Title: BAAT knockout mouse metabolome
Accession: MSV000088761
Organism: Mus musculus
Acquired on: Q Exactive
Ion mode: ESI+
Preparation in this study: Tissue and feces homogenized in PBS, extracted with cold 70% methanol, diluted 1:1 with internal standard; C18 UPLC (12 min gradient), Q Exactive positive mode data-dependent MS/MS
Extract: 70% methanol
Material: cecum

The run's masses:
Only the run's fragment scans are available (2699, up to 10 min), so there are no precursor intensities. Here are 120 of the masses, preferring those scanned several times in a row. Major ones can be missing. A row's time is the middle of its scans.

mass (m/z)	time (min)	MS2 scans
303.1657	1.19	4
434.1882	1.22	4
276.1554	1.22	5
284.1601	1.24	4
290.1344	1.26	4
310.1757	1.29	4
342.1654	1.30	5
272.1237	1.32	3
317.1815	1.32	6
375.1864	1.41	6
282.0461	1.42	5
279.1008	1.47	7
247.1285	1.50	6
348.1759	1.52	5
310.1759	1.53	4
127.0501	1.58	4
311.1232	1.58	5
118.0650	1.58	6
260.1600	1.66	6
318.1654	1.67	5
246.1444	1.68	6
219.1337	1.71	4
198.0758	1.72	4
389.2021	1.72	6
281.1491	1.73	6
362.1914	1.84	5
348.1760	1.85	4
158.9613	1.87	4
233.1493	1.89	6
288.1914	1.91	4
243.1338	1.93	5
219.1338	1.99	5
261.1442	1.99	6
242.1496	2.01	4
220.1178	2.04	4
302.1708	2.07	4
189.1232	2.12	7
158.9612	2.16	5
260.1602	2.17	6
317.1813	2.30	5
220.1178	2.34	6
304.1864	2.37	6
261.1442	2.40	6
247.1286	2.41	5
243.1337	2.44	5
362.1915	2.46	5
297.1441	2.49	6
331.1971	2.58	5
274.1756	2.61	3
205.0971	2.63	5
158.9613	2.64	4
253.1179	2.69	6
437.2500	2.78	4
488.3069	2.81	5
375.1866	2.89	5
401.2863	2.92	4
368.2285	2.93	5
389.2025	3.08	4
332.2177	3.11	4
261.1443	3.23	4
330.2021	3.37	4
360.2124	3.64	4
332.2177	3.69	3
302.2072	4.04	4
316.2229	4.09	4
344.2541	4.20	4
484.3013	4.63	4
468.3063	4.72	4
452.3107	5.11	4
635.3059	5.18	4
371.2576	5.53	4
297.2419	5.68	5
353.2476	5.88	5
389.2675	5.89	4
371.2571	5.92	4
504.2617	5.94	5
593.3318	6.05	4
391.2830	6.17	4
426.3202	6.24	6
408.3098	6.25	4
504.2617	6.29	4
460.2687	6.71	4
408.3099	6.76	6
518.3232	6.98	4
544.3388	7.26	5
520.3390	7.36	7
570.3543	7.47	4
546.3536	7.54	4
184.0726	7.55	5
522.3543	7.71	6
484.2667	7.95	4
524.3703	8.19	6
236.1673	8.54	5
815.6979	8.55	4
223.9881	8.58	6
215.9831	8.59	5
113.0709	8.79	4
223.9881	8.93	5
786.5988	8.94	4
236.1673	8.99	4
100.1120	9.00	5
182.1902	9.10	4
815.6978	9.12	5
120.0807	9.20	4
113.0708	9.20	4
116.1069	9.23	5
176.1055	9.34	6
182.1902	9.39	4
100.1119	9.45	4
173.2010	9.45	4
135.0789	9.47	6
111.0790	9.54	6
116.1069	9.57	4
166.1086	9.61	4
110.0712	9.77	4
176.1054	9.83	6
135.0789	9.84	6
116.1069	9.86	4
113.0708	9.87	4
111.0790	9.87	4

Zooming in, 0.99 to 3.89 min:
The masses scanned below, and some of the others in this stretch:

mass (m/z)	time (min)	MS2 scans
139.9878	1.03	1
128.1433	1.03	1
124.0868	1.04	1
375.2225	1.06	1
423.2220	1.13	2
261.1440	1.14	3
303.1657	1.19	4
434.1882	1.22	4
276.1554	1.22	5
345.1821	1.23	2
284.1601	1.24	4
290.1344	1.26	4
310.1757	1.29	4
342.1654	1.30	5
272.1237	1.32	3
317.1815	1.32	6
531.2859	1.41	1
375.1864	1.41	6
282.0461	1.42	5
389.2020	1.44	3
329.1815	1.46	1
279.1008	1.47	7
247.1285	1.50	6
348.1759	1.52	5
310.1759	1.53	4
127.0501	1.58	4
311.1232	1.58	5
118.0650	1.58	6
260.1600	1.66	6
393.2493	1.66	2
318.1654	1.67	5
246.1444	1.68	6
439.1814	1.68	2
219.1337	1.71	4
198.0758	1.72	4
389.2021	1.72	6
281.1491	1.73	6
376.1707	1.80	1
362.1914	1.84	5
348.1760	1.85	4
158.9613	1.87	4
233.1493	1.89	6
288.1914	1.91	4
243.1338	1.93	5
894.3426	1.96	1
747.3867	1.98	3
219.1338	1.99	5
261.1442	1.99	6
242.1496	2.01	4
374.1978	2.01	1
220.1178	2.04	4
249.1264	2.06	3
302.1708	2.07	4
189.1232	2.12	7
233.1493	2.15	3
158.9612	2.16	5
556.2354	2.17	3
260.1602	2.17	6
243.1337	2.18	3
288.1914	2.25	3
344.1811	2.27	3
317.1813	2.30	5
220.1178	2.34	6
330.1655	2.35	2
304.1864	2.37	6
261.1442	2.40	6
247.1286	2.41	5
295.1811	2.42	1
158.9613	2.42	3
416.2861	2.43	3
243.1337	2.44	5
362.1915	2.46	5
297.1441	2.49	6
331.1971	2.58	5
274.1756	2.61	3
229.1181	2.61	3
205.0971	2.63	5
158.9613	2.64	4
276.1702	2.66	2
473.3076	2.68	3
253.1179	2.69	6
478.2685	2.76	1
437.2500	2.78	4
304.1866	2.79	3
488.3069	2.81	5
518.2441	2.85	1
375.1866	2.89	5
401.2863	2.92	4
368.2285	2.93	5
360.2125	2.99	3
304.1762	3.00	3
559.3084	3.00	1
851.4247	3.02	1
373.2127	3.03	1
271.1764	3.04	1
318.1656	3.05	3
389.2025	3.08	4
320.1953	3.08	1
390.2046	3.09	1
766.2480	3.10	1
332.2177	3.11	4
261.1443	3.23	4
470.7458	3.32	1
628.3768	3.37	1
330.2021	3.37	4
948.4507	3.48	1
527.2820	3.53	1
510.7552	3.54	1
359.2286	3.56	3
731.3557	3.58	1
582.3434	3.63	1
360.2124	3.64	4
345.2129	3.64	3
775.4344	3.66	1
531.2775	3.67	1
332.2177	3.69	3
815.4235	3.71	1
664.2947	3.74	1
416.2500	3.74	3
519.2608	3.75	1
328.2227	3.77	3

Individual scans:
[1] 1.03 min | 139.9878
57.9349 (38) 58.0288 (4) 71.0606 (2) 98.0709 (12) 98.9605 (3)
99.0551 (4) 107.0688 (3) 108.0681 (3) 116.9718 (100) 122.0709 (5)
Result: Reads as inorganic or metal-containing ion. Estimated probability 0.80.

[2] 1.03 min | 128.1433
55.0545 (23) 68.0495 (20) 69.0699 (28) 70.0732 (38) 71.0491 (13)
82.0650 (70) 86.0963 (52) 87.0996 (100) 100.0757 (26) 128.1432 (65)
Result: Likely formula C8H17N ([M+H]+, ion C8H18N+).

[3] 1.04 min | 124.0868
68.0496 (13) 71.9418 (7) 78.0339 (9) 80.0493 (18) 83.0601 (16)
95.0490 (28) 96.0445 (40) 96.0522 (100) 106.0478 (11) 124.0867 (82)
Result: Tentative composition C6H10N3+.

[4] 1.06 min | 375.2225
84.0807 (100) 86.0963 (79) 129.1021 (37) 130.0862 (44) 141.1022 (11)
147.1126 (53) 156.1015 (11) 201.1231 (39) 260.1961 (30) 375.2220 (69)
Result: Likely formula C16H30N4O6 ([M+H]+, ion C16H31N4O6+). Estimated probability 0.97.
Structure candidates for C16H30N4O6 [M+H]+, most likely first: aspartylleucyllysine, CC(C)CC(NC(=O)C(N)CC(=O)O)C(=O)NC(CCCCN)C(=O)O, p=0.10 | aspartylisoleucyllysine, CCC(C)C(NC(=O)C(N)CC(=O)O)C(=O)NC(CCCCN)C(=O)O, p=0.09 | other, p=0.81
Peak assignments: m/z 375.2220 C16H31N4O6+ (precursor) | m/z 260.1961 C12H26N3O3+ (C4H5NO3 lost) | m/z 201.1231 C9H17N2O3+ (C7H14N2O3 lost) | m/z 156.1015 C8H14NO2+ | m/z 147.1126 C6H15N2O2+ | m/z 141.1022 C7H13N2O+ | m/z 130.0862 C6H12NO2+ | m/z 129.1021 C6H13N2O+ | m/z 86.0963 C5H12N+ | m/z 84.0807 C5H10N+

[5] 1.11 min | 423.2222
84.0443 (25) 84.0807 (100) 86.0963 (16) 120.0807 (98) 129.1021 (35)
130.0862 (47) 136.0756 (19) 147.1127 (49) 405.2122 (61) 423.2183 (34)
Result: [M+H]+ of C20H30N4O6; probably glutamylphenylalanyllysine, NCCCCC(NC(=O)C(Cc1ccccc1)NC(=O)C(N)CCC(=O)O)C(=O)O or a near isomer. Estimated probability 0.71. Class: Polypeptides.
Peak assignments: m/z 423.2183 C20H31N4O6+ (precursor) | m/z 405.2122 C20H29N4O5+ (H2O lost) | m/z 147.1127 C6H15N2O2+ | m/z 136.0756 C8H10NO+ | m/z 130.0862 C6H12NO2+ | m/z 129.1021 C6H13N2O+ | m/z 120.0807 C8H10N+ | m/z 86.0963 C5H12N+ | m/z 84.0807 C5H10N+ | m/z 84.0443 C4H6NO+

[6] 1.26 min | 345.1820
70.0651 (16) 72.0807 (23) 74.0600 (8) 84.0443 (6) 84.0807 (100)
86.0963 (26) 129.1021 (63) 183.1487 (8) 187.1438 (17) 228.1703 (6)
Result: Low-mass fragments fit 129.1021 C6H13N2O+, 86.0963 C5H12N+, 84.0807 C5H10N+, 84.0443 C4H6NO+, 74.0600 C3H8NO+, 72.0807 C4H10N+, 70.0651 C4H8N+. Commonly read as 86.0963 (leucine or isoleucine immonium), 84.0807 (lysine or pipecolate immonium), 70.0651 (proline immonium), though other structures fit. Formula: undetermined. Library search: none.

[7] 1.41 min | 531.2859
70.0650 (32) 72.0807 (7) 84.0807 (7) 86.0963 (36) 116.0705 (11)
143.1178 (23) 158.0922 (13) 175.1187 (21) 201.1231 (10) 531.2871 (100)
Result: Low-mass fragments fit 158.0922 C6H12N3O2+, 143.1178 C7H15N2O+, 116.0705 C5H10NO2+, 86.0963 C5H12N+, 84.0807 C5H10N+, 72.0807 C4H10N+, 70.0650 C4H8N+. Commonly read as 86.0963 (leucine or isoleucine immonium), 84.0807 (lysine or pipecolate immonium), 70.0650 (proline immonium), though other structures fit. Formula: undetermined. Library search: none.

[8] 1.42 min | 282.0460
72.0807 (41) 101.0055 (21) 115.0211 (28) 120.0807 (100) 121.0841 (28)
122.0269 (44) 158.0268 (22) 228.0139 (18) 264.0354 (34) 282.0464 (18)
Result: Tentative composition C9H16NO5S2+. Estimated probability 0.69. Class: Carboxylic acids and derivatives.
Peak assignments: m/z 282.0464 C9H16NO5S2+ (precursor) | m/z 264.0354 C9H14NO4S2+ (H2O lost) | m/z 228.0139 C9H10NO2S2+ (3 H2O lost) | m/z 158.0268 C6H8NO2S+ (C3H8O3S lost) | m/z 122.0269 C3H8NO2S+ (C6H8O3S lost) | m/z 120.0807 C8H10N+ | m/z 115.0211 C5H7OS+ (C4H9NO4S lost) | m/z 101.0055 C4H5OS+ (C5H11NO4S lost) | m/z 72.0807 C4H10N+

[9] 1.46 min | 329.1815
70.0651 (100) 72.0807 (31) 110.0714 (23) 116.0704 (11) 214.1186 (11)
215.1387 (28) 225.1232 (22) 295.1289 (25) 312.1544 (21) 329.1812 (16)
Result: [M+H]+ of C14H24N4O5; a weak lead is Asn-Pro-Val, CC(C)C(NC(=O)C1CCCN1C(=O)C(N)CC(N)=O)C(=O)O or something close to it. Estimated probability 0.69.
Peak assignments: m/z 329.1812 C14H25N4O5+ (precursor) | m/z 312.1544 C14H22N3O5+ (NH3 lost) | m/z 225.1232 C11H17N2O3+ (C3H8N2O2 lost) | m/z 215.1387 C10H19N2O3+ (C4H6N2O2 lost) | m/z 214.1186 C9H16N3O3+ (C5H9NO2 lost) | m/z 116.0704 C5H10NO2+ | m/z 110.0714 C5H8N3+ | m/z 72.0807 C4H10N+ | m/z 70.0651 C4H8N+

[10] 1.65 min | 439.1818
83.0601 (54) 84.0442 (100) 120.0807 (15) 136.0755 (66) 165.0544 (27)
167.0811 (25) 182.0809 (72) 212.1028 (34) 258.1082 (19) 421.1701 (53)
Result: [M+H]+ of C19H26N4O8; a weak lead is Gln-Glu-Tyr, NC(=O)CCC(N)C(=O)NC(CCC(=O)O)C(=O)NC(Cc1ccc(O)cc1)C(=O)O or something close to it. Estimated probability 0.52.
Structure candidates for C19H26N4O8 [M+H]+, most likely first: Gln-Glu-Tyr, NC(=O)CCC(N)C(=O)NC(CCC(=O)O)C(=O)NC(Cc1ccc(O)cc1)C(=O)O, p=0.41 | Glu-Gln-Tyr, NC(=O)CCC(NC(=O)C(N)CCC(=O)O)C(=O)NC(Cc1ccc(O)cc1)C(=O)O, p=0.15 | other, p=0.44
Peak assignments: m/z 421.1701 C19H25N4O7+ (H2O lost) | m/z 258.1082 C10H16N3O5+ (C9H11NO3 lost) | m/z 212.1028 C9H14N3O3+ | m/z 182.0809 C9H12NO3+ | m/z 167.0811 C8H11N2O2+ | m/z 165.0544 C9H9O3+ | m/z 136.0755 C8H10NO+ | m/z 120.0807 C8H10N+ | m/z 84.0442 C4H6NO+ | m/z 83.0601 C4H7N2+

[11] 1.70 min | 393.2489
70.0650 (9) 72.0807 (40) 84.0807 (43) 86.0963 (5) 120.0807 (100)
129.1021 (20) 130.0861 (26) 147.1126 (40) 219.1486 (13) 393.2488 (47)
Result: [M+H]+ of C20H32N4O4; a weak lead is valylphenylalanyllysine, CC(C)C(N)C(=O)NC(Cc1ccccc1)C(=O)NC(CCCCN)C(=O)O or something close to it. Estimated probability 0.69. Class: Polypeptides.
Peak assignments: m/z 393.2488 C20H33N4O4+ (precursor) | m/z 219.1486 C13H19N2O+ (C7H14N2O3 lost) | m/z 147.1126 C6H15N2O2+ | m/z 130.0861 C6H12NO2+ | m/z 129.1021 C6H13N2O+ | m/z 120.0807 C8H10N+ | m/z 86.0963 C5H12N+ | m/z 84.0807 C5H10N+ | m/z 72.0807 C4H10N+ | m/z 70.0650 C4H8N+

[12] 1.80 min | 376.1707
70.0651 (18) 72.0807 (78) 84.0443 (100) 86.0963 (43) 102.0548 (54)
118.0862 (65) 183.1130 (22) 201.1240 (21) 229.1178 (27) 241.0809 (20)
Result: [M+H]+ of C15H25N3O8; a weak lead is Glu-Glu-Val, CC(C)C(NC(=O)C(CCC(=O)O)NC(=O)C(N)CCC(=O)O)C(=O)O or something close to it. Estimated probability 0.57. Class: Polypeptides.
Peak assignments: m/z 241.0809 C10H13N2O5+ (C5H13NO3 lost) | m/z 229.1178 C10H17N2O4+ (C5H9NO4 lost) | m/z 201.1240 C9H17N2O3+ (C6H9NO5 lost) | m/z 183.1130 C9H15N2O2+ (C6H11NO6 lost) | m/z 118.0862 C5H12NO2+ | m/z 102.0548 C4H8NO2+ | m/z 86.0963 C5H12N+ | m/z 84.0443 C4H6NO+ | m/z 72.0807 C4H10N+ | m/z 70.0651 C4H8N+

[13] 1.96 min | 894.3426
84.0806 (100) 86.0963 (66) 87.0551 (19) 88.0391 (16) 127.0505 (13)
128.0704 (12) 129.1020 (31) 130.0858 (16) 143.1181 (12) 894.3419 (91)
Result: Low-mass fragments fit 143.1181 C7H15N2O+, 130.0858 C6H12NO2+, 129.1020 C6H13N2O+, 128.0704 C6H10NO2+, 127.0505 C5H7N2O2+, 88.0391 C3H6NO2+, 87.0551 C3H7N2O+, 86.0963 C5H12N+, 84.0806 C5H10N+. Commonly read as 86.0963 (leucine or isoleucine immonium), 84.0806 (lysine or pipecolate immonium), though other structures fit. Formula: undetermined. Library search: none.

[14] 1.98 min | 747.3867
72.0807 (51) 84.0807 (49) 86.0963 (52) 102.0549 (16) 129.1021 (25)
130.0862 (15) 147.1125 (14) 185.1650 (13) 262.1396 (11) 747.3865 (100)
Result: [M+H]+ of C31H54N8O13; a weak lead is CC(C)CC(NC(=O)C(N)C(C)C)C(=O)NC(CO)C(=O)NCC(=O)NC(CCC(=O)O)C(=O)NC(CC(=O)O)C(=O)NC(CCCCN)C(=O)O or something close to it. Estimated probability 0.52.
Structure candidates for C31H54N8O13 [M+H]+, most likely first: CC(C)CC(NC(=O)C(N)C(C)C)C(=O)NC(CO)C(=O)NCC(=O)NC(CCC(=O)O)C(=O)NC(CC(=O)O)C(=O)NC(CCCCN)C(=O)O, p=0.33 | other, p=0.67
Peak assignments: m/z 747.3865 C31H55N8O13+ (precursor) | m/z 262.1396 C10H20N3O5+ | m/z 185.1650 C10H21N2O+ | m/z 147.1125 C6H15N2O2+ | m/z 130.0862 C6H12NO2+ | m/z 129.1021 C6H13N2O+ | m/z 102.0549 C4H8NO2+ | m/z 86.0963 C5H12N+ | m/z 84.0807 C5H10N+ | m/z 72.0807 C4H10N+

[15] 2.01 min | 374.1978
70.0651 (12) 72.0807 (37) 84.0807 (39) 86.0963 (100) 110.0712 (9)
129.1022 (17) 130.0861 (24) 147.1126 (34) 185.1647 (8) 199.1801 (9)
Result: Low-mass fragments fit 147.1126 C6H15N2O2+, 130.0861 C6H12NO2+, 129.1022 C6H13N2O+, 110.0712 C5H8N3+, 86.0963 C5H12N+, 84.0807 C5H10N+, 72.0807 C4H10N+, 70.0651 C4H8N+. Commonly read as 86.0963 (leucine or isoleucine immonium), 84.0807 (lysine or pipecolate immonium), though other structures fit. Formula: undetermined. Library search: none.

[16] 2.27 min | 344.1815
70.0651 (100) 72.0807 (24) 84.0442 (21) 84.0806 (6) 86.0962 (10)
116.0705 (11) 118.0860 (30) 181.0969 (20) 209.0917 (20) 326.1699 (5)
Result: Likely formula C15H25N3O6 ([M+H]+, ion C15H26N3O6+). Estimated probability 0.99.
Structure candidates for C15H25N3O6 [M+H]+, most likely first: Glu-Pro-Val, CC(C)C(NC(=O)C1CCCN1C(=O)C(N)CCC(=O)O)C(=O)O, p=0.25 | Glu-Val-Pro, CC(C)C(NC(=O)C(N)CCC(=O)O)C(=O)N1CCCC1C(=O)O, p=0.12 | other, p=0.63
Peak assignments: m/z 326.1699 C15H24N3O5+ (H2O lost) | m/z 209.0917 C10H13N2O3+ (C5H13NO3 lost) | m/z 181.0969 C9H13N2O2+ (C6H13NO4 lost) | m/z 118.0860 C5H12NO2+ | m/z 116.0705 C5H10NO2+ | m/z 86.0962 C5H12N+ | m/z 84.0806 C5H10N+ | m/z 84.0442 C4H6NO+ | m/z 72.0807 C4H10N+ | m/z 70.0651 C4H8N+

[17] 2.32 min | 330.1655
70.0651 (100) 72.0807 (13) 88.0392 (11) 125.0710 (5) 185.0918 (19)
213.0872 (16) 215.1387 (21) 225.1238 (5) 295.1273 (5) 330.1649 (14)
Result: [M+H]+ of C14H23N3O6; a weak lead is Asp-Pro-Val, CC(C)C(NC(=O)C1CCCN1C(=O)C(N)CC(=O)O)C(=O)O or something close to it. Estimated probability 0.68. Class: Carboxylic acids and derivatives.
Peak assignments: m/z 330.1649 C14H24N3O6+ (precursor) | m/z 295.1273 C14H19N2O5+ (H2O + NH3 lost) | m/z 225.1238 C11H17N2O3+ (C3H7NO3 lost) | m/z 215.1387 C10H19N2O3+ (C4H5NO3 lost) | m/z 213.0872 C9H13N2O4+ (C5H11NO2 lost) | m/z 185.0918 C8H13N2O3+ (C6H11NO3 lost) | m/z 125.0710 C6H9N2O+ | m/z 88.0392 C3H6NO2+ | m/z 72.0807 C4H10N+ | m/z 70.0651 C4H8N+

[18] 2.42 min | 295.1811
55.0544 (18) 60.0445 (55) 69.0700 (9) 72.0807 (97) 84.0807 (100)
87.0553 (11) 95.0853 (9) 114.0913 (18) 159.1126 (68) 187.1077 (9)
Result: Low-mass fragments fit 159.1126 C7H15N2O2+, 114.0913 C6H12NO+, 95.0853 C7H11+, 87.0553 C3H7N2O+, 84.0807 C5H10N+, 72.0807 C4H10N+, 69.0700 C5H9+, 60.0445 C2H6NO+, 55.0544 C4H7+. Commonly read as 84.0807 (lysine or pipecolate immonium), though other structures fit. Formula: undetermined. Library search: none.

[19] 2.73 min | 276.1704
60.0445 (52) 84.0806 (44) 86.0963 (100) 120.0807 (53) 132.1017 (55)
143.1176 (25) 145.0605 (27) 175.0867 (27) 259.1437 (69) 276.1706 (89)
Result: The ion is C15H22N3O2+. Estimated probability 0.93. Class: Carboxylic acids and derivatives. A better scan would help confirm this.
Structure candidates for C15H21N3O2 [M+H]+, most likely first: 3-(4-aminobutyl)-6-benzylpiperazine-2,5-dione, NCCCCC1NC(=O)C(Cc2ccccc2)NC1=O, p=0.33 | other, p=0.67
Peak assignments: m/z 276.1706 C15H22N3O2+ (precursor) | m/z 259.1437 C15H19N2O2+ (NH3 lost) | m/z 175.0867 C10H11N2O+ (C5H11NO lost) | m/z 143.1176 C7H15N2O+ (C8H7NO lost) | m/z 132.1017 C6H14NO2+ (C9H8N2 lost) | m/z 120.0807 C8H10N+ (C7H12N2O2 lost) | m/z 86.0963 C5H12N+ (C10H10N2O2 lost) | m/z 84.0806 C5H10N+ (C10H12N2O2 lost) | m/z 60.0445 C2H6NO+

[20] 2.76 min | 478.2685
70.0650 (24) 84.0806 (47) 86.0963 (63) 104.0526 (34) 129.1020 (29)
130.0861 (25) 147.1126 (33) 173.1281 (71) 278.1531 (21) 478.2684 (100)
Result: Likely formula C20H39N5O6S ([M+H]+, ion C20H40N5O6S+). Estimated probability 0.84. Class: Polypeptides.
Structure candidates for C20H39N5O6S [M+H]+, most likely first: CCC(C)C(NC(=O)C(N)CO)C(=O)NC(CCSC)C(=O)NC(CCCCN)C(=O)O (in silico), p=0.06 | CSCCC(NC(=O)C(CC(C)C)NC(=O)C(N)CO)C(=O)NC(CCCCN)C(=O)O (in silico), p=0.04 | other, p=0.90
Peak assignments: m/z 478.2684 C20H40N5O6S+ (precursor) | m/z 278.1531 C11H24N3O3S+ | m/z 173.1281 C8H17N2O2+ | m/z 147.1126 C6H15N2O2+ | m/z 130.0861 C6H12NO2+ | m/z 129.1020 C6H13N2O+ | m/z 104.0526 C4H10NS+ | m/z 86.0963 C5H12N+ | m/z 84.0806 C5H10N+ | m/z 70.0650 C4H8N+

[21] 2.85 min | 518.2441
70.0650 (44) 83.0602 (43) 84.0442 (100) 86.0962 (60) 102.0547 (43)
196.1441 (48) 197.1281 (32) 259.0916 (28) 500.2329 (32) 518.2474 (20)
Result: Tentative composition C21H36N5O10+. Estimated probability 0.54.
Peak assignments: m/z 518.2474 C21H36N5O10+ (precursor) | m/z 500.2329 C21H34N5O9+ (H2O lost) | m/z 259.0916 C10H15N2O6+ | m/z 197.1281 C10H17N2O2+ | m/z 196.1441 C10H18N3O+ | m/z 102.0547 C4H8NO2+ | m/z 86.0962 C5H12N+ | m/z 84.0442 C4H6NO+ | m/z 83.0602 C4H7N2+ | m/z 70.0650 C4H8N+

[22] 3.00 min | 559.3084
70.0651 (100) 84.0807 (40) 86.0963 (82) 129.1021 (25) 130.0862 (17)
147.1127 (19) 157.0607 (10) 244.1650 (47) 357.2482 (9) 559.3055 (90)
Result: Tentative composition C24H43N6O9+. This ion alone may not settle the call. Estimated probability 0.69.
Peak assignments: m/z 559.3055 C24H43N6O9+ (precursor) | m/z 357.2482 C17H33N4O4+ | m/z 244.1650 C11H22N3O3+ | m/z 157.0607 C6H9N2O3+ | m/z 147.1127 C6H15N2O2+ | m/z 130.0862 C6H12NO2+ | m/z 129.1021 C6H13N2O+ | m/z 86.0963 C5H12N+ | m/z 84.0807 C5H10N+ | m/z 70.0651 C4H8N+

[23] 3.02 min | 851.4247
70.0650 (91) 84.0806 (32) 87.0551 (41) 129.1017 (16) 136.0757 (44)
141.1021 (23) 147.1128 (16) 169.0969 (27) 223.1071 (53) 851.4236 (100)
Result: Low-mass fragments fit 169.0969 C8H13N2O2+, 147.1128 C6H15N2O2+, 141.1021 C7H13N2O+, 136.0757 C8H10NO+, 129.1017 C6H13N2O+, 87.0551 C3H7N2O+, 84.0806 C5H10N+, 70.0650 C4H8N+. Commonly read as 136.0757 (tyrosine immonium), 84.0806 (lysine or pipecolate immonium), 70.0650 (proline immonium), though other structures fit. Formula: undetermined. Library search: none.

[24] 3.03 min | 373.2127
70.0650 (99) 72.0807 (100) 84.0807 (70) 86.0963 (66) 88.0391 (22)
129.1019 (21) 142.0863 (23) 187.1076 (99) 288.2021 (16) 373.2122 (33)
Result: The ion at 187.1076 would be the monomer if this is a proton-bound dimer. Low-mass fragments fit 142.0863 C7H12NO2+, 129.1019 C6H13N2O+, 88.0391 C3H6NO2+, 86.0963 C5H12N+, 84.0807 C5H10N+, 72.0807 C4H10N+, 70.0650 C4H8N+. Commonly read as 86.0963 (leucine or isoleucine immonium), 84.0807 (lysine or pipecolate immonium), 70.0650 (proline immonium), though other structures fit. Candidate ion formulas, none certain: C21H29N2O4+, score 0.10. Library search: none.

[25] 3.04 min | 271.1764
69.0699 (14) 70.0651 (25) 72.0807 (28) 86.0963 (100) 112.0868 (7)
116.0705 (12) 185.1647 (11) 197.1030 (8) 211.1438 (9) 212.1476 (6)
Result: Low-mass fragments fit 116.0705 C5H10NO2+, 112.0868 C5H10N3+, 86.0963 C5H12N+, 72.0807 C4H10N+, 70.0651 C4H8N+, 69.0699 C5H9+. Commonly read as 86.0963 (leucine or isoleucine immonium), 70.0651 (proline immonium), though other structures fit. Candidate ion formulas, none certain: C12H23N4O3+, score 0.15. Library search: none.

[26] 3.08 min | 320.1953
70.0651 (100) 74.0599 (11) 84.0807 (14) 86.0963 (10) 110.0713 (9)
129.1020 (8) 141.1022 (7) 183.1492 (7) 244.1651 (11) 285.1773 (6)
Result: Likely formula C17H25N3O3 ([M+H]+, ion C17H26N3O3+). Estimated probability 0.72.
Peak assignments: m/z 244.1651 C11H22N3O3+ (C6H4 lost) | m/z 183.1492 C10H19N2O+ (C7H7NO2 lost) | m/z 141.1022 C7H13N2O+ (C10H13NO2 lost) | m/z 129.1020 C6H13N2O+ (C11H13NO2 lost) | m/z 110.0713 C5H8N3+ | m/z 86.0963 C5H12N+ | m/z 84.0807 C5H10N+ | m/z 74.0599 C3H8NO+ | m/z 70.0651 C4H8N+

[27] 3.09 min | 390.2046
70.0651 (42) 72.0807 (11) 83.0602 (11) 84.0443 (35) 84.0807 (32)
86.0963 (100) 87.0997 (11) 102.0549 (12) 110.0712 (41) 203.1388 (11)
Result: Candidate ion formulas, none certain: C17H32N3O5S+, score 0.77. Top candidate: [M+H]+ of C17H31N3O5S. If C17H32N3O5S+: fragments: 203.1388 C9H19N2O3+, 110.0712 C5H8N3+, 102.0549 C4H8NO2+, 86.0963 C5H12N+, 84.0807 C5H10N+, 84.0443 C4H6NO+, 83.0602 C4H7N2+, 72.0807 C4H10N+, 70.0651 C4H8N+. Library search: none.

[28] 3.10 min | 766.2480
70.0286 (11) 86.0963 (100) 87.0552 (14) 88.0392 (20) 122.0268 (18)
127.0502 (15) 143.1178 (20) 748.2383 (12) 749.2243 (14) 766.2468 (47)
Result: Likely formula C27H43N9O13S2 ([M+H]+, ion C27H44N9O13S2+). Estimated probability 0.85.
Peak assignments: m/z 766.2468 C27H44N9O13S2+ (precursor) | m/z 749.2243 C27H41N8O13S2+ (NH3 lost) | m/z 748.2383 C27H42N9O12S2+ (H2O lost) | m/z 143.1178 C7H15N2O+ | m/z 127.0502 C5H7N2O2+ | m/z 122.0268 C3H8NO2S+ | m/z 88.0392 C3H6NO2+ | m/z 87.0552 C3H7N2O+ | m/z 86.0963 C5H12N+ | m/z 70.0286 C3H4NO+

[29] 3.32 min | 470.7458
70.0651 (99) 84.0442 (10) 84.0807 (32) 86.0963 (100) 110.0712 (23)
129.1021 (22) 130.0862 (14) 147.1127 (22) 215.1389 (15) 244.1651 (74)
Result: Low-mass fragments fit 147.1127 C6H15N2O2+, 130.0862 C6H12NO2+, 129.1021 C6H13N2O+, 110.0712 C5H8N3+, 86.0963 C5H12N+, 84.0807 C5H10N+, 84.0442 C4H6NO+, 70.0651 C4H8N+. Commonly read as 110.0712 (histidine immonium), 86.0963 (leucine or isoleucine immonium), 84.0807 (lysine or pipecolate immonium), though other structures fit. Formula: undetermined. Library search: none.

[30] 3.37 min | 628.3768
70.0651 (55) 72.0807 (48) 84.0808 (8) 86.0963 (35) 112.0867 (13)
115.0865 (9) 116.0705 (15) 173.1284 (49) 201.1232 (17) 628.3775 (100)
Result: Tentative composition C27H50N9O8+. Estimated probability 0.69.
Peak assignments: m/z 628.3775 C27H50N9O8+ (precursor) | m/z 201.1232 C9H17N2O3+ | m/z 173.1284 C8H17N2O2+ | m/z 116.0705 C5H10NO2+ | m/z 115.0865 C5H11N2O+ | m/z 112.0867 C5H10N3+ | m/z 86.0963 C5H12N+ | m/z 84.0808 C5H10N+ | m/z 72.0807 C4H10N+ | m/z 70.0651 C4H8N+

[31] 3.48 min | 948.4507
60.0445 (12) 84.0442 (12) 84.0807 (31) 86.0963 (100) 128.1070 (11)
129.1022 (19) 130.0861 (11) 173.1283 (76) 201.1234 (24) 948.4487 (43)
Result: Low-mass fragments fit 173.1283 C8H17N2O2+, 130.0861 C6H12NO2+, 129.1022 C6H13N2O+, 128.1070 C7H14NO+, 86.0963 C5H12N+, 84.0807 C5H10N+, 84.0442 C4H6NO+, 60.0445 C2H6NO+. Commonly read as 86.0963 (leucine or isoleucine immonium), 84.0807 (lysine or pipecolate immonium), though other structures fit. Formula: undetermined. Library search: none.

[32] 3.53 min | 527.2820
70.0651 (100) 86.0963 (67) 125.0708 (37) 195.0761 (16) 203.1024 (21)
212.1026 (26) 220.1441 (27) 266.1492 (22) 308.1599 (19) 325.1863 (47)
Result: Tentative composition C23H39N6O8+. Estimated probability 0.78.
Peak assignments: m/z 308.1599 C15H22N3O4+ | m/z 266.1492 C13H20N3O3+ | m/z 220.1441 C12H18N3O+ | m/z 212.1026 C9H14N3O3+ | m/z 203.1024 C8H15N2O4+ | m/z 195.0761 C9H11N2O3+ | m/z 125.0708 C6H9N2O+ | m/z 86.0963 C5H12N+ | m/z 70.0651 C4H8N+

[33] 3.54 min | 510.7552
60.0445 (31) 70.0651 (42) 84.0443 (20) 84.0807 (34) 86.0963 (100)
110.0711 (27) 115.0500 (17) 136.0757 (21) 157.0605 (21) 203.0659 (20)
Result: Low-mass fragments fit 157.0605 C6H9N2O3+, 136.0757 C8H10NO+, 115.0500 C4H7N2O2+, 110.0711 C5H8N3+, 86.0963 C5H12N+, 84.0807 C5H10N+, 84.0443 C4H6NO+, 70.0651 C4H8N+, 60.0445 C2H6NO+. Commonly read as 136.0757 (tyrosine immonium), 110.0711 (histidine immonium), 86.0963 (leucine or isoleucine immonium), though other structures fit. Formula: undetermined. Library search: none.

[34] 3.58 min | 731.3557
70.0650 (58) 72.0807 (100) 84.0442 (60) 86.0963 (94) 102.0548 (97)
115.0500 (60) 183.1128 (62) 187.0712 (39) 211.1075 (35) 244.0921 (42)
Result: Tentative composition C30H51N8O13+. Estimated probability 0.61.
Peak assignments: m/z 244.0921 C9H14N3O5+ | m/z 211.1075 C10H15N2O3+ | m/z 187.0712 C7H11N2O4+ | m/z 183.1128 C9H15N2O2+ | m/z 115.0500 C4H7N2O2+ | m/z 102.0548 C4H8NO2+ | m/z 86.0963 C5H12N+ | m/z 84.0442 C4H6NO+ | m/z 72.0807 C4H10N+ | m/z 70.0650 C4H8N+

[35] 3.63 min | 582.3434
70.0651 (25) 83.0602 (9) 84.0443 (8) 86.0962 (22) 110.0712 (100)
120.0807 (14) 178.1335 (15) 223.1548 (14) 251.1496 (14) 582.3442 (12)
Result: Likely formula C26H44N8O7 ([M+H]+, ion C26H45N8O7+). What was isolated is the M+1 isotope of that ion. Estimated probability 0.79.

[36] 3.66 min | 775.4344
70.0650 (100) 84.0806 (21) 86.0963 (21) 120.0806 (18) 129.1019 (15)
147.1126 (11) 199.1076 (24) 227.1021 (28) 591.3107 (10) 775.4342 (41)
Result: Tentative composition C37H59N8O10+. Estimated probability 0.59.
Peak assignments: m/z 775.4342 C37H59N8O10+ (precursor) | m/z 227.1021 C10H15N2O4+ | m/z 199.1076 C9H15N2O3+ | m/z 147.1126 C6H15N2O2+ | m/z 129.1019 C6H13N2O+ | m/z 120.0806 C8H10N+ | m/z 86.0963 C5H12N+ | m/z 84.0806 C5H10N+ | m/z 70.0650 C4H8N+

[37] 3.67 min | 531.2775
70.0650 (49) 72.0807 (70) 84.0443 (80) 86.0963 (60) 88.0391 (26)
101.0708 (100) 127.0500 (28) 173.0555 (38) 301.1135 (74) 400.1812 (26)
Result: Tentative composition C22H39N6O9+. This spectrum alone may not be enough to confirm it. Estimated probability 0.57.
Peak assignments: m/z 400.1812 C16H26N5O7+ (C6H13NO2 lost) | m/z 301.1135 C11H17N4O6+ | m/z 173.0555 C6H9N2O4+ | m/z 127.0500 C5H7N2O2+ | m/z 101.0708 C4H9N2O+ | m/z 88.0391 C3H6NO2+ | m/z 86.0963 C5H12N+ | m/z 84.0443 C4H6NO+ | m/z 72.0807 C4H10N+ | m/z 70.0650 C4H8N+

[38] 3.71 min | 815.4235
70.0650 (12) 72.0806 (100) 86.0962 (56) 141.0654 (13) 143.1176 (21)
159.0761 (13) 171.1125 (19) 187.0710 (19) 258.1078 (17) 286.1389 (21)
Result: Tentative composition C34H59N10O13+. Estimated probability 0.69.
Peak assignments: m/z 286.1389 C12H20N3O5+ | m/z 258.1078 C10H16N3O5+ | m/z 187.0710 C7H11N2O4+ | m/z 171.1125 C8H15N2O2+ | m/z 159.0761 C6H11N2O3+ | m/z 143.1176 C7H15N2O+ | m/z 141.0654 C6H9N2O2+ | m/z 86.0962 C5H12N+ | m/z 72.0806 C4H10N+ | m/z 70.0650 C4H8N+

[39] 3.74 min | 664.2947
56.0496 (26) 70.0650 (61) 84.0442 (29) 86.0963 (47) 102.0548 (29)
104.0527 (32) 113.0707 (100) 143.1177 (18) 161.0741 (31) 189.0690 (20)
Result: Likely formula C26H45N7O11S ([M+H]+, ion C26H46N7O11S+). Estimated probability 0.87.
Peak assignments: m/z 161.0741 C6H13N2OS+ | m/z 143.1177 C7H15N2O+ | m/z 113.0707 C5H9N2O+ | m/z 104.0527 C4H10NS+ | m/z 102.0548 C4H8NO2+ | m/z 86.0963 C5H12N+ | m/z 84.0442 C4H6NO+ | m/z 70.0650 C4H8N+ | m/z 56.0496 C3H6N+

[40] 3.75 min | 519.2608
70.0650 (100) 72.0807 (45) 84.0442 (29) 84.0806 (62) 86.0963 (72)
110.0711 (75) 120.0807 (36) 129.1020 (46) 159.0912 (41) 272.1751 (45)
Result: Tentative composition C21H39N6O7S+. This ion alone may not settle the call. Estimated probability 0.62.
Peak assignments: m/z 272.1751 C16H22N3O+ | m/z 159.0912 C10H11N2+ | m/z 129.1020 C6H13N2O+ | m/z 120.0807 C8H10N+ | m/z 110.0711 C5H8N3+ | m/z 86.0963 C5H12N+ | m/z 84.0806 C5H10N+ | m/z 84.0442 C4H6NO+ | m/z 72.0807 C4H10N+ | m/z 70.0650 C4H8N+

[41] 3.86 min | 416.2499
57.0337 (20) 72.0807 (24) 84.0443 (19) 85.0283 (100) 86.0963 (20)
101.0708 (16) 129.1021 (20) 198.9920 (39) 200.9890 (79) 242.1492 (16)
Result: Likely formula C18H33N5O6 ([M+H]+, ion C18H34N5O6+). Estimated probability 0.88. Class: Polypeptides. A better scan would help confirm this.
Peak assignments: m/z 242.1492 C11H20N3O3+ (C7H14N2O3 lost) | m/z 200.9890 C4HN4O6+ | m/z 129.1021 C6H13N2O+ | m/z 101.0708 C4H9N2O+ | m/z 86.0963 C5H12N+ | m/z 85.0283 C4H5O2+ | m/z 84.0443 C4H6NO+ | m/z 72.0807 C4H10N+ | m/z 57.0337 C3H5O+

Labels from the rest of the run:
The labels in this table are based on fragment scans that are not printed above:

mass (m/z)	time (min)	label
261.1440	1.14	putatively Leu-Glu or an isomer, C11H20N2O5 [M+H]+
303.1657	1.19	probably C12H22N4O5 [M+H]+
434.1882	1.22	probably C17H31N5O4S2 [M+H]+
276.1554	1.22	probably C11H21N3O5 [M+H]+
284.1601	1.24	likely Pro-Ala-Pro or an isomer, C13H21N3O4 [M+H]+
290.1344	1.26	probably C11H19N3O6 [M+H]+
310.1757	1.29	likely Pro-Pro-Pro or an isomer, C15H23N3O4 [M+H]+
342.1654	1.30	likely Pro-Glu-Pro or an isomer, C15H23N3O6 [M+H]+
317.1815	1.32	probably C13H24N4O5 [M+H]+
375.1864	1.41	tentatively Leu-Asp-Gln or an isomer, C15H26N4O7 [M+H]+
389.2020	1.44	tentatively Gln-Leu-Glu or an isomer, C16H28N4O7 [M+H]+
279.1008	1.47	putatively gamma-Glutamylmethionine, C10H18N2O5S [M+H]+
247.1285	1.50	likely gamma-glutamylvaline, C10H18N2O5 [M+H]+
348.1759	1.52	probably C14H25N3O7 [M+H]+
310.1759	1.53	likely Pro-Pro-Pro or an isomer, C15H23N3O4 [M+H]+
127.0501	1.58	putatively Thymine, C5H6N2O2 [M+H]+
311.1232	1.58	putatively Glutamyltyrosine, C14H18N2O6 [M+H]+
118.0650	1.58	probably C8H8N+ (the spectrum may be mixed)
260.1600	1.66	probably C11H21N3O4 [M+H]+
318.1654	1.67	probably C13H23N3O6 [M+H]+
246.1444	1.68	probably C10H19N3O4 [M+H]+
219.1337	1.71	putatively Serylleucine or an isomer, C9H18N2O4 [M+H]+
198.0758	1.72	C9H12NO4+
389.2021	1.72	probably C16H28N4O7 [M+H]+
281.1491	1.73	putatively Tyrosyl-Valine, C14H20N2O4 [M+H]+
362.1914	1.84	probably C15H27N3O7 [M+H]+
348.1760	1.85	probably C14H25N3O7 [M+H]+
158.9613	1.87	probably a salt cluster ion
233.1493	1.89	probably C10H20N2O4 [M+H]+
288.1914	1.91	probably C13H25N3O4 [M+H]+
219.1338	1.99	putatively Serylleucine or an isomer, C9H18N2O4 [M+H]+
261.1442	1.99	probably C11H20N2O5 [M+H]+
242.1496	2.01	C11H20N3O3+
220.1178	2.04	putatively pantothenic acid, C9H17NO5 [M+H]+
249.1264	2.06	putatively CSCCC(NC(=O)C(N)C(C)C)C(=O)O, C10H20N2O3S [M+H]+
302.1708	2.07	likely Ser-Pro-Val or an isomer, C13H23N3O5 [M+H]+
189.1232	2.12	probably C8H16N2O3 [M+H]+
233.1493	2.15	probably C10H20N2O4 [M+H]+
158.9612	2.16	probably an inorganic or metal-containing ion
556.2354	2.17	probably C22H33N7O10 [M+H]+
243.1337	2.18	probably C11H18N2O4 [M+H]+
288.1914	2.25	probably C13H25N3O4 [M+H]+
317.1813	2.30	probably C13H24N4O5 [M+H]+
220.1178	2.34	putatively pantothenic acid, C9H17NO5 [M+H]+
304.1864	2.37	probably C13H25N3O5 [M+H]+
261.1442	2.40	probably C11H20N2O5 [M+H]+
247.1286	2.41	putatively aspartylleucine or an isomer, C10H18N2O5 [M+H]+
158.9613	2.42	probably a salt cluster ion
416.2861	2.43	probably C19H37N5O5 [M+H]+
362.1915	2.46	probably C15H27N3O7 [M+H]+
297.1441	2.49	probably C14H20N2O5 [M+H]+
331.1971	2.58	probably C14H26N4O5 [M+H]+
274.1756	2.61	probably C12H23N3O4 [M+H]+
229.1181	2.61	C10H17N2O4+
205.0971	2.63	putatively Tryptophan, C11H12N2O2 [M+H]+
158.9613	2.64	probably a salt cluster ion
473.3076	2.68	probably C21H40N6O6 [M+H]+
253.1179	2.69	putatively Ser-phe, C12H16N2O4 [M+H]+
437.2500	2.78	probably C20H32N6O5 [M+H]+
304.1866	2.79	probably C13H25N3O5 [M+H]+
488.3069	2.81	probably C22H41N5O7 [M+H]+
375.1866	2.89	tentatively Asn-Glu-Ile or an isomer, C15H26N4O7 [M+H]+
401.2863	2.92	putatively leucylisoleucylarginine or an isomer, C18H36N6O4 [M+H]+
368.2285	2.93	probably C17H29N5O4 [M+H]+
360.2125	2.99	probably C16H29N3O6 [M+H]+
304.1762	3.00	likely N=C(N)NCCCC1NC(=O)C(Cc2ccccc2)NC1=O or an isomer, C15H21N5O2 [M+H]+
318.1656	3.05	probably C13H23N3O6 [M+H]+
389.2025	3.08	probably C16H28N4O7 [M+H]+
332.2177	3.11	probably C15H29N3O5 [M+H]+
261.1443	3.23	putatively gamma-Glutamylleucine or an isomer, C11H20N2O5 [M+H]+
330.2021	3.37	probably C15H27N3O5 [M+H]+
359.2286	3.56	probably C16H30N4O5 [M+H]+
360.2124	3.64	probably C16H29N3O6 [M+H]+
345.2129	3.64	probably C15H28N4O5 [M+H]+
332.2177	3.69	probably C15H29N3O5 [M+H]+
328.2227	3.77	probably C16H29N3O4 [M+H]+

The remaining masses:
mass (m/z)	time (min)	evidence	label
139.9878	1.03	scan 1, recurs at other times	probably an inorganic or metal-containing ion (perhaps background, or a peak's tail)
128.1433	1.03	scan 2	probably C8H17N [M+H]+
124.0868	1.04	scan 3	tentatively C6H10N3+
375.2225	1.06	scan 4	probably C16H30N4O6 [M+H]+
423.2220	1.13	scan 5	likely glutamylphenylalanyllysine or an isomer, C20H30N4O6 [M+H]+
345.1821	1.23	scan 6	unknown
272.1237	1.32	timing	probably [M+H-H2O]+ of the molecule that gives 290.1344 (C11H19N3O6)
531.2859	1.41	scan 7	unknown
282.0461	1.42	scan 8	tentatively C9H16NO5S2+
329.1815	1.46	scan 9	tentatively Asn-Pro-Val or an isomer, C14H24N4O5 [M+H]+
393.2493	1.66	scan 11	tentatively valylphenylalanyllysine or an isomer, C20H32N4O4 [M+H]+
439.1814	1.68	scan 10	tentatively Gln-Glu-Tyr or an isomer, C19H26N4O8 [M+H]+
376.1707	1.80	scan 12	tentatively Glu-Glu-Val or an isomer, C15H25N3O8 [M+H]+
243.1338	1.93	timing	probably [M+H-H2O]+ of the molecule that gives 261.1442 (C11H20N2O5)
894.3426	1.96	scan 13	unknown
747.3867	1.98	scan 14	tentatively CC(C)CC(NC(=O)C(N)C(C)C)C(=O)NC(CO)C(=O)NCC(=O)NC(CCC(=O)O)C(=O)NC(CC(=O)O)C(=O)NC(CCCCN)C(=O)O or an isomer, C31H54N8O13 [M+H]+
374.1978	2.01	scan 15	unknown
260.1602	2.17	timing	probably [M+NH4]+ of the molecule that gives 243.1337 (C11H18N2O4)
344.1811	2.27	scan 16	probably C15H25N3O6 [M+H]+
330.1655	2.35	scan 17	tentatively Asp-Pro-Val or an isomer, C14H23N3O6 [M+H]+
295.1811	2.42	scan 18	unknown
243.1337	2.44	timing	probably [M+H-H2O]+ of the molecule that gives 261.1442 (C11H20N2O5)
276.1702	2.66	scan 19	probably C15H22N3O2+
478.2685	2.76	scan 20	probably C20H39N5O6S [M+H]+
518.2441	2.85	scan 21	tentatively C21H36N5O10+
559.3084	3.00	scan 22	tentatively C24H43N6O9+
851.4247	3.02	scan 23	unknown
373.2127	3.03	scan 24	unknown
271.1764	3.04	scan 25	unknown
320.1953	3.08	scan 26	probably C17H25N3O3 [M+H]+
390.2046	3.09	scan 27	unknown
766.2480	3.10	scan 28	probably C27H43N9O13S2 [M+H]+
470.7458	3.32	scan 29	unknown
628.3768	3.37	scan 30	tentatively C27H50N9O8+
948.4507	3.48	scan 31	unknown
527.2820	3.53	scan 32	tentatively C23H39N6O8+
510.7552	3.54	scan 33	unknown
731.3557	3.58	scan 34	tentatively C30H51N8O13+
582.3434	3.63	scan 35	perhaps an isotope peak of C26H45N8O7+
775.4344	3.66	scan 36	tentatively C37H59N8O10+
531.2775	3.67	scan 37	tentatively C22H39N6O9+
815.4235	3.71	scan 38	tentatively C34H59N10O13+
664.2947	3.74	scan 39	probably C26H45N7O11S [M+H]+
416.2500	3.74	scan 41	probably C18H33N5O6 [M+H]+
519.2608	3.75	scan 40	tentatively C21H39N6O7S+

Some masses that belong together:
- At 1.26 min, 2 masses probably come from one molecule, C11H19N3O6: 290.1344 [M+H]+ and 272.1237 [M+H-H2O]+.
- At 1.99 min, 2 masses probably come from one molecule, C11H20N2O5: 261.1442 [M+H]+ and 243.1338 [M+H-H2O]+.
- At 2.18 min, 2 masses probably come from one molecule, C11H18N2O4: 243.1337 [M+H]+ and 260.1602 [M+NH4]+.
- At 2.40 min, 2 masses probably come from one molecule, C11H20N2O5: 261.1442 [M+H]+ and 243.1337 [M+H-H2O]+.